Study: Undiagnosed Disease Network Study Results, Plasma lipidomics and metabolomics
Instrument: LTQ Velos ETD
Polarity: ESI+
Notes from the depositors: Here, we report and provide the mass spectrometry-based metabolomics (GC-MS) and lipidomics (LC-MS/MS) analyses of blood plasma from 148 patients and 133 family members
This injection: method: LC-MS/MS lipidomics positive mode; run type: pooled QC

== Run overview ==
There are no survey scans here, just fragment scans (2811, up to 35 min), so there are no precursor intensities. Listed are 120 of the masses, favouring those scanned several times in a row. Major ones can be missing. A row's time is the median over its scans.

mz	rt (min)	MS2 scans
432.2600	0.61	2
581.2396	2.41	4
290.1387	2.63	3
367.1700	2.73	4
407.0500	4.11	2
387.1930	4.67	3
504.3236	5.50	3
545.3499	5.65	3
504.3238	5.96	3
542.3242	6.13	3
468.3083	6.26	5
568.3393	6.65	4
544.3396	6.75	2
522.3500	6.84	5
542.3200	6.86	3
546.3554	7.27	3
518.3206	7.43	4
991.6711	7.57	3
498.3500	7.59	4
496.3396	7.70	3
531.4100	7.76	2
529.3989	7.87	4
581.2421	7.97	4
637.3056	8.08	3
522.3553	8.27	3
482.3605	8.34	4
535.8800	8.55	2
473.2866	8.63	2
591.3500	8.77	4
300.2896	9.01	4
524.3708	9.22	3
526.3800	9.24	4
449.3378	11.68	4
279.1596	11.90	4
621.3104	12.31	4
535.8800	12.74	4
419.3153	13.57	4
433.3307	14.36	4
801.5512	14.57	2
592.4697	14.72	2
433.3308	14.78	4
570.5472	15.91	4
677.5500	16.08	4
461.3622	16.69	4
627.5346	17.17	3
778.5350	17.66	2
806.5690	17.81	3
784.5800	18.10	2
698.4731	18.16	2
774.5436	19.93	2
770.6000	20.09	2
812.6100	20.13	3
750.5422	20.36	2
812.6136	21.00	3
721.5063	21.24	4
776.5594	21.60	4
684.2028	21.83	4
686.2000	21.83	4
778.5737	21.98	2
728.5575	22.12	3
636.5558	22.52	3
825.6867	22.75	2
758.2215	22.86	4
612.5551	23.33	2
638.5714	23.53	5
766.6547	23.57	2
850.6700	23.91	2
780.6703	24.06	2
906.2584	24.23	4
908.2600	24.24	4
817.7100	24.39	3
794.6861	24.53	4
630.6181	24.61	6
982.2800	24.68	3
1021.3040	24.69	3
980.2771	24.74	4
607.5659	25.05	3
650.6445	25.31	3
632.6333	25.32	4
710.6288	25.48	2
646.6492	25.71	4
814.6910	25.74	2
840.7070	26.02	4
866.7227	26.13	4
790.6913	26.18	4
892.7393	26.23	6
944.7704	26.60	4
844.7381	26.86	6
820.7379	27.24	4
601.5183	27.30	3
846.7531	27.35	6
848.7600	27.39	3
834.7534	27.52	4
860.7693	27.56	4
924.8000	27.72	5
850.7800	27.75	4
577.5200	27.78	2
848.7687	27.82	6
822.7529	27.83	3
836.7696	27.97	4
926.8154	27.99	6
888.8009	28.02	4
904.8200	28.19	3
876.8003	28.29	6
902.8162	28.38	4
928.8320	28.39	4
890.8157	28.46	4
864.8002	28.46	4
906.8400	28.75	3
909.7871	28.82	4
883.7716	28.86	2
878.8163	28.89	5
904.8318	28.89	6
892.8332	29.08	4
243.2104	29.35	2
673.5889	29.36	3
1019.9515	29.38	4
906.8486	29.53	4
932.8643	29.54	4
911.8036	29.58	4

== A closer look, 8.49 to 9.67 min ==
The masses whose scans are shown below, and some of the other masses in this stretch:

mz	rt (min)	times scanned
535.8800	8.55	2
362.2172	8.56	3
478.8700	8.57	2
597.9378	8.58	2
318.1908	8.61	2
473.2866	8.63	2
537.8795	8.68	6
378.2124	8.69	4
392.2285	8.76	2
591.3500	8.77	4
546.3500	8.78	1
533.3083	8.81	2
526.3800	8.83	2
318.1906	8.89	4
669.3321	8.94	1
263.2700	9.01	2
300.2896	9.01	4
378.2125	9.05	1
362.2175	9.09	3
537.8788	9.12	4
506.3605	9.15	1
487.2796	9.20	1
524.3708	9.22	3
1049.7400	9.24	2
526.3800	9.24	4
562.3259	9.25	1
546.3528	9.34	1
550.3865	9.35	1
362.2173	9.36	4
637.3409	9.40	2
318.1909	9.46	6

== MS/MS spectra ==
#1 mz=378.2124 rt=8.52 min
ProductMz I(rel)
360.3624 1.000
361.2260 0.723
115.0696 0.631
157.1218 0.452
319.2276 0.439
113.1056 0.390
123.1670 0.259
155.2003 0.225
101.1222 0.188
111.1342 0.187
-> Best ion formula, uncertain: C17H32NO8+. A better scan would help confirm this.

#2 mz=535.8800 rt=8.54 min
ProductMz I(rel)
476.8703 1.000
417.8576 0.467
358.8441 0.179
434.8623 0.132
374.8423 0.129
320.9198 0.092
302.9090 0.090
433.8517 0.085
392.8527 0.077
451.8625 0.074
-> Likely inorganic or metal-containing ion.

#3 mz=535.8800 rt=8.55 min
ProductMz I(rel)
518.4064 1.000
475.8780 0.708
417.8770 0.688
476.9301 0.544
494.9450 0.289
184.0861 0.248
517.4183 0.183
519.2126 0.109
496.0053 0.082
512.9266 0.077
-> Likely inorganic or metal-containing ion. A better scan would help confirm this.

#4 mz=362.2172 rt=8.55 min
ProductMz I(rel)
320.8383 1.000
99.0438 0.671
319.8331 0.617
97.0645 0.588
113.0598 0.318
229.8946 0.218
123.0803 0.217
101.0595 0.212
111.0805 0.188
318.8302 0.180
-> Ion formula C17H32NO7+; adduct and structure open. A better scan would help confirm this.

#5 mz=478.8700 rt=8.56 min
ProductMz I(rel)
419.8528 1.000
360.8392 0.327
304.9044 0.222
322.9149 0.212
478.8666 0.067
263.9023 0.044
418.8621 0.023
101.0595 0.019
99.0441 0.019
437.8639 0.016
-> Likely inorganic or metal-containing ion.

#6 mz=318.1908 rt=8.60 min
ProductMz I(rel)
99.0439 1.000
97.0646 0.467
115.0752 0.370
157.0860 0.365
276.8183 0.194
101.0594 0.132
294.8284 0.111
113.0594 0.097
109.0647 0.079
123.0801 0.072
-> C15H28NO6+; most likely C15H24O6 as [M+NH4]+. No structure assigned.
Possible structures for C15H24O6 [M+NH4]+ (probability):
- CC=COC1C(C2COC(C)(C)O2)OC2OC(C)(C)OC21 (0.11)
- something else (0.89)
Peaks:
- 97.0646 C6H9O+
- 99.0439 C5H7O2+
- 101.0594 C5H9O2+
- 109.0647 C7H9O+
- 113.0594 C6H9O2+
- 115.0752 C6H11O2+
- 123.0801 C8H11O+
- 157.0860 C8H13O3+

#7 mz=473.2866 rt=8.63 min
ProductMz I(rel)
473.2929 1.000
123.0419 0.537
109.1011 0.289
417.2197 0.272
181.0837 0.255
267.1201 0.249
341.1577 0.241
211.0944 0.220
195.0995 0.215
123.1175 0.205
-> Best ion formula, uncertain: C26H42NaO6+.
Peaks:
- 109.1011 C8H13+
- 123.0419 C5H8NaO2+
- 123.1175 C9H15+
- 181.0837 C8H14NaO3+
- 195.0995 C9H16NaO3+
- 211.0944 C9H16NaO4+
- 267.1201 C12H20NaO5+
- 473.2929 C26H42NaO6+ (precursor)

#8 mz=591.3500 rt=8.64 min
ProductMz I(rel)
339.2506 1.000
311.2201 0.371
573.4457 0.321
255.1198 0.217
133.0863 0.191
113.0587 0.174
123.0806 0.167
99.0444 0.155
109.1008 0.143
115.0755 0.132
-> By mass alone: 133.0863 C6H13O3+, 123.0806 C8H11O+, 115.0755 C6H11O2+, 109.1008 C8H13+, 99.0444 C5H7O2+. Often a marker: 133.0863 (polyethylene glycol unit); isomers are possible.

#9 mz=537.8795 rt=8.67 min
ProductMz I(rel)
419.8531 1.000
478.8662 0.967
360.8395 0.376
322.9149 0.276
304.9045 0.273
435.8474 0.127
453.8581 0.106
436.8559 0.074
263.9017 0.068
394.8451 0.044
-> Likely inorganic or metal-containing ion.

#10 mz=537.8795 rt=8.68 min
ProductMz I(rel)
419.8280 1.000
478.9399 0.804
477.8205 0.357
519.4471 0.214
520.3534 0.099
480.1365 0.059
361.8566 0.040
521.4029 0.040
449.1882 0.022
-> Likely inorganic or metal-containing ion.

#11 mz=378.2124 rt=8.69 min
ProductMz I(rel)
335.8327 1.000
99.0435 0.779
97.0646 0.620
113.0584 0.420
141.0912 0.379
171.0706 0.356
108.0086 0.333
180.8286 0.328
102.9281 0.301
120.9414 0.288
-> Best ion formula, uncertain: C17H32NO8+. A better scan would help confirm this.

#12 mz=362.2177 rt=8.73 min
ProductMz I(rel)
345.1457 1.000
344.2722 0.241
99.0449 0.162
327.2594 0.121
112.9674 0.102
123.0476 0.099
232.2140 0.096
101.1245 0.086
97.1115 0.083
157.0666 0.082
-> Best ion formula, uncertain: C17H32NO7+. A better scan would help confirm this.

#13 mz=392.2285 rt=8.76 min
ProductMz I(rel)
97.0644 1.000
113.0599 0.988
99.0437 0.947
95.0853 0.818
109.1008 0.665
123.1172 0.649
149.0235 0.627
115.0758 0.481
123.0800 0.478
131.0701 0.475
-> Best ion formula, uncertain: C18H34NO8+. A better scan would help confirm this.
Peaks:
- 95.0853 C7H11+
- 97.0644 C6H9O+
- 99.0437 C5H7O2+
- 109.1008 C8H13+
- 113.0599 C6H9O2+
- 115.0758 C6H11O2+
- 123.0800 C8H11O+
- 123.1172 C9H15+
- 131.0701 C6H11O3+
- 149.0235 C8H5O3+

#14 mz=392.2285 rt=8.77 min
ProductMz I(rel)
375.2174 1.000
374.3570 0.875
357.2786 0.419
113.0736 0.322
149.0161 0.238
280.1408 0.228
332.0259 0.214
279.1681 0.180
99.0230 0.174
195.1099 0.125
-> Best ion formula, uncertain: C18H34NO8+. A better scan would help confirm this.

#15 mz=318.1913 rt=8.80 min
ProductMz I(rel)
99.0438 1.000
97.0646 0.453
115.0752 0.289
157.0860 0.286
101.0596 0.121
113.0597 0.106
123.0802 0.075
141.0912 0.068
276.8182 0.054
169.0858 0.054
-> C15H28NO6+; most likely C15H24O6 as [M+NH4]+. No structure assigned.
Possible structures for C15H24O6 [M+NH4]+ (probability):
- CC=COC1C(C2COC(C)(C)O2)OC2OC(C)(C)OC21 (0.11)
- something else (0.89)
Peaks:
- 97.0646 C6H9O+
- 99.0438 C5H7O2+
- 101.0596 C5H9O2+
- 113.0597 C6H9O2+
- 115.0752 C6H11O2+
- 123.0802 C8H11O+
- 141.0912 C8H13O2+
- 157.0860 C8H13O3+
- 169.0858 C9H13O3+

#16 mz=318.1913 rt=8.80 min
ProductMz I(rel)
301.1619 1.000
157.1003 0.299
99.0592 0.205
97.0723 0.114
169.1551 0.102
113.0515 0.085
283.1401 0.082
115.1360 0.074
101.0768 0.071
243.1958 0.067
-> Best ion formula, uncertain: C15H28NO6+. A better scan would help confirm this.

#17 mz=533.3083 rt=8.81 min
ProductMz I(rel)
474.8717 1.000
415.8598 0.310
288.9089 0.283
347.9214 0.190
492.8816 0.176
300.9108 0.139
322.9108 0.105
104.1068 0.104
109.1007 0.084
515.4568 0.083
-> Best ion formula, uncertain: C28H46NaO8+. A better scan would help confirm this. Much of the strong signal is not assigned to this ion.

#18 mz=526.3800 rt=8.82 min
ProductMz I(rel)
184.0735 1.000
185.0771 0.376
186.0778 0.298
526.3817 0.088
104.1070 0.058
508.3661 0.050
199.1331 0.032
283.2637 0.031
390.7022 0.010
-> Ion formula C26H55NO7P+; adduct and structure open. What was isolated is the M+2 isotope of that ion.

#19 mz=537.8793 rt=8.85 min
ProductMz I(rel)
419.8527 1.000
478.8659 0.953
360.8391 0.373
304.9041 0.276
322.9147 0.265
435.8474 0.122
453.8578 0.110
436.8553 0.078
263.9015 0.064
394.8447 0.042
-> Likely inorganic or metal-containing ion.

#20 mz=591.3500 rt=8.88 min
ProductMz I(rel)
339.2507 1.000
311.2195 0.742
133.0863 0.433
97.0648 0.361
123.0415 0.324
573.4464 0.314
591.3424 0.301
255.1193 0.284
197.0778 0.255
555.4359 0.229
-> Candidate ion formulas, none certain: C31H52NaO9+ 0.19. By mass alone: 133.0863 C6H13O3+, 97.0648 C6H9O+. Often a marker: 133.0863 (polyethylene glycol unit); isomers are possible.

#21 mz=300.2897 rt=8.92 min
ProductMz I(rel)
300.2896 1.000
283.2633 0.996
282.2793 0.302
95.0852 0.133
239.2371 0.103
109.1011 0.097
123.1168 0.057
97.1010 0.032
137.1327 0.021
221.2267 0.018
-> Likely Palmitoylethanolamide, CCCCCCCCCCCCCCCC(=O)NCCO or a close isomer (C18H37NO2, [M+H]+).
Peaks:
- 95.0852 C7H11+
- 109.1011 C8H13+
- 123.1168 C9H15+
- 239.2371 C16H31O+ loss of C2H7NO
- 282.2793 C18H36NO+ loss of H2O
- 283.2633 C18H35O2+ loss of NH3
- 300.2896 C18H38NO2+ (precursor)

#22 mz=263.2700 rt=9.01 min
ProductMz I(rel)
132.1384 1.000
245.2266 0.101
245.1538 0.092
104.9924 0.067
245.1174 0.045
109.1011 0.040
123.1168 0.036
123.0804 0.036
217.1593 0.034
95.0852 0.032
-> Best ion formula, uncertain: C14H35N2O2+.
Peaks:
- 132.1384 C7H18NO+

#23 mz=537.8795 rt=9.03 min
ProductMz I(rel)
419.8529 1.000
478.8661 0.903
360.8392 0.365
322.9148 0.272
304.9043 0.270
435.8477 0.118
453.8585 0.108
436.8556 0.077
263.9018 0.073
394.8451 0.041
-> Likely inorganic or metal-containing ion.

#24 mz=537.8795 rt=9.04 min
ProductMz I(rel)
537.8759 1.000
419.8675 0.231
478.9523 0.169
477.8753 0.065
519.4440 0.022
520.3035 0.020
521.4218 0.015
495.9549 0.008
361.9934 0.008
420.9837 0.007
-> Likely inorganic or metal-containing ion.

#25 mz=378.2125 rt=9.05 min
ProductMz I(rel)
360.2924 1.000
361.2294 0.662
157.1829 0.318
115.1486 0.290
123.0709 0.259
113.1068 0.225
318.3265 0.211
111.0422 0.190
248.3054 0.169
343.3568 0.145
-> By mass alone: 115.1486 C8H19+, 113.1068 C6H13N2+.

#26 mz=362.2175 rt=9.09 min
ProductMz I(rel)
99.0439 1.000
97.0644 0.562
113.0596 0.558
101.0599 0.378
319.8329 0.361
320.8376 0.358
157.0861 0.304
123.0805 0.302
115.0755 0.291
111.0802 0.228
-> C17H32NO7+; most likely C17H28O7 as [M+NH4]+. No structure assigned. A better scan would help confirm this.
Peaks:
- 97.0644 C6H9O+
- 99.0439 C5H7O2+
- 101.0599 C5H9O2+
- 111.0802 C7H11O+
- 113.0596 C6H9O2+
- 115.0755 C6H11O2+
- 123.0805 C8H11O+
- 157.0861 C8H13O3+

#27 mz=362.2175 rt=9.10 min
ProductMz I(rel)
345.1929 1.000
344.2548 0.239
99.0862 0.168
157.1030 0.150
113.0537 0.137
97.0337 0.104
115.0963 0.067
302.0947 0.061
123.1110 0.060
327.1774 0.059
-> Ion formula C17H32NO7+; adduct and structure open. A better scan would help confirm this.

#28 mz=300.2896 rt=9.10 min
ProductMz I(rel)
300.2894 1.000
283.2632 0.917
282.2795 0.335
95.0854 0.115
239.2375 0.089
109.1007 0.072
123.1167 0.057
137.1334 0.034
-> Likely Palmitoylethanolamide, CCCCCCCCCCCCCCCC(=O)NCCO or a close isomer (C18H37NO2, [M+H]+).
Peaks:
- 95.0854 C7H11+
- 109.1007 C8H13+
- 123.1167 C9H15+
- 239.2375 C16H31O+ loss of C2H7NO
- 282.2795 C18H36NO+ loss of H2O
- 283.2632 C18H35O2+ loss of NH3
- 300.2894 C18H38NO2+ (precursor)

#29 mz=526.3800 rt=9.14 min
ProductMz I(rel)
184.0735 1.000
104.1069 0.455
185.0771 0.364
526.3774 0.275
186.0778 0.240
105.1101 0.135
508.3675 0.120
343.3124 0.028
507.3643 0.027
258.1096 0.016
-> Best ion formula, uncertain: C26H55NO7P+. What was isolated is the M+2 isotope of that ion.

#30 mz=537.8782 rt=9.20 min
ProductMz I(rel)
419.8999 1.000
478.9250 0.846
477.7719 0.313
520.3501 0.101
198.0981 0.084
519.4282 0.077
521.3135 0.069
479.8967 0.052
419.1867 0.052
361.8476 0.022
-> Likely inorganic or metal-containing ion.

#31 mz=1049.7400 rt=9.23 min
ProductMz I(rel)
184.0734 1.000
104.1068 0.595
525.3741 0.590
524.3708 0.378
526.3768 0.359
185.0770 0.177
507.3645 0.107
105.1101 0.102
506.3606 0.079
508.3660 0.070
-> Ion formula C52H109N2O14P2+; adduct and structure open. What was isolated is the M+2 isotope of that ion.

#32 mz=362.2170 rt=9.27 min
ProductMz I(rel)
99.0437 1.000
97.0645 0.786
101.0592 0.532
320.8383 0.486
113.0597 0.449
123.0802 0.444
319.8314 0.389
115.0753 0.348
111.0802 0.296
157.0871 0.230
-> C17H32NO7+; most likely C17H28O7 as [M+NH4]+. No structure assigned. A better scan would help confirm this.
Peaks:
- 97.0645 C6H9O+
- 99.0437 C5H7O2+
- 101.0592 C5H9O2+
- 111.0802 C7H11O+
- 113.0597 C6H9O2+
- 115.0753 C6H11O2+
- 123.0802 C8H11O+

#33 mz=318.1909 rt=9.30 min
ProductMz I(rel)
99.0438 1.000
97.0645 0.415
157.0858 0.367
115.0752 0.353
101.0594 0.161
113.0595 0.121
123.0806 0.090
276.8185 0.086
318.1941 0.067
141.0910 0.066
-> C15H28NO6+; most likely C15H24O6 as [M+NH4]+. No structure assigned.
Possible structures for C15H24O6 [M+NH4]+ (probability):
- CC=COC1C(C2COC(C)(C)O2)OC2OC(C)(C)OC21 (0.11)
- something else (0.89)
Peaks:
- 97.0645 C6H9O+
- 99.0438 C5H7O2+
- 101.0594 C5H9O2+
- 113.0595 C6H9O2+
- 115.0752 C6H11O2+
- 123.0806 C8H11O+
- 141.0910 C8H13O2+
- 157.0858 C8H13O3+
- 318.1941 C15H28NO6+ (precursor)

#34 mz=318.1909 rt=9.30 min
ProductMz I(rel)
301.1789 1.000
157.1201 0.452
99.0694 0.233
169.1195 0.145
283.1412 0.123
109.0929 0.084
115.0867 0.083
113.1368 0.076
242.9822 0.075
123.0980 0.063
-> Best ion formula, uncertain: C15H28NO6+. A better scan would help confirm this. Much of the strong signal is not assigned to this ion.

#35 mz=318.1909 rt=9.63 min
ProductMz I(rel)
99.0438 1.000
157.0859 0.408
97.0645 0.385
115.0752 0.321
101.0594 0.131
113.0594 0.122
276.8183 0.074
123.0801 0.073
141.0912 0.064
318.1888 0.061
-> Ion formula C15H28NO6+; adduct and structure open.
Peaks:
- 97.0645 C6H9O+
- 99.0438 C5H7O2+
- 101.0594 C5H9O2+
- 113.0594 C6H9O2+
- 115.0752 C6H11O2+
- 123.0801 C8H11O+
- 141.0912 C8H13O2+
- 157.0859 C8H13O3+
- 318.1888 C15H28NO6+ (precursor)

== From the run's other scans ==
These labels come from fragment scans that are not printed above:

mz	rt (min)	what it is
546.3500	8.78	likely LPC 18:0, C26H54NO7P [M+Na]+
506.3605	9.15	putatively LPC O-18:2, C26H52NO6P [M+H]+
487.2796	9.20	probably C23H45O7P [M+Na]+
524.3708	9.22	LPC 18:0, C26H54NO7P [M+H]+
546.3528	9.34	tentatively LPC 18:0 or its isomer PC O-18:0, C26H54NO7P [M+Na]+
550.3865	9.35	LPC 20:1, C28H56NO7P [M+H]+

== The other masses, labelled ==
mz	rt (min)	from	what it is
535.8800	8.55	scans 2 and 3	probably an inorganic or metal-containing ion
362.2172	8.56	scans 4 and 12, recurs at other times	probably C17H32NO7+ (perhaps background, or a peak's tail)
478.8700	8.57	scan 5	probably an inorganic or metal-containing ion
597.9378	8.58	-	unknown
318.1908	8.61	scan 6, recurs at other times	probably C15H24O6 [M+NH4]+ (perhaps background, or a peak's tail)
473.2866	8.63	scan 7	tentatively C26H42NaO6+
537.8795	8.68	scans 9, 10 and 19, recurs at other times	probably an inorganic or metal-containing ion (perhaps background, or a peak's tail)
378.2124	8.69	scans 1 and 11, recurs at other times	tentatively C17H32NO8+ (perhaps background, or a peak's tail)
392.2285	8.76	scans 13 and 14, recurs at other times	tentatively C18H34NO8+ (perhaps background, or a peak's tail)
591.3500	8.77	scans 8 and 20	unknown
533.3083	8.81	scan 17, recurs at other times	tentatively C28H46NaO8+ (the spectrum may be mixed) (perhaps background, or a peak's tail)
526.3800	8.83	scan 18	perhaps an isotope peak of C26H55NO7P+
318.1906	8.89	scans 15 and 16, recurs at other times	probably C15H24O6 [M+NH4]+ (perhaps background, or a peak's tail)
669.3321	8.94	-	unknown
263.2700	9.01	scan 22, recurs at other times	tentatively C14H35N2O2+ (perhaps background, or a peak's tail)
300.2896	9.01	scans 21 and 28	likely Palmitoylethanolamide or an isomer, C18H37NO2 [M+H]+
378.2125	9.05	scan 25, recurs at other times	unknown (perhaps background, or a peak's tail)
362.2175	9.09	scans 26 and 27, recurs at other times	probably C17H28O7 [M+NH4]+ (perhaps background, or a peak's tail)
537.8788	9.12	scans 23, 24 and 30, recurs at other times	probably an inorganic or metal-containing ion (perhaps background, or a peak's tail)
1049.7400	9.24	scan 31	perhaps an isotope peak of C52H109N2O14P2+
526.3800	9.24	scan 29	perhaps an isotope peak of C26H55NO7P+
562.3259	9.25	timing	probably [M+K]+ of the molecule that gives 524.3708 (LPC 18:0)
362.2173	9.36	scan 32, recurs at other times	probably C17H28O7 [M+NH4]+ (perhaps background, or a peak's tail)
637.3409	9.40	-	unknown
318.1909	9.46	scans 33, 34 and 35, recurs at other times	probably C15H24O6 [M+NH4]+ (perhaps background, or a peak's tail)

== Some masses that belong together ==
- At 9.22 min, 2 masses probably come from one molecule, LPC 18:0 (C26H54NO7P): 524.3708 [M+H]+ and 562.3259 [M+K]+.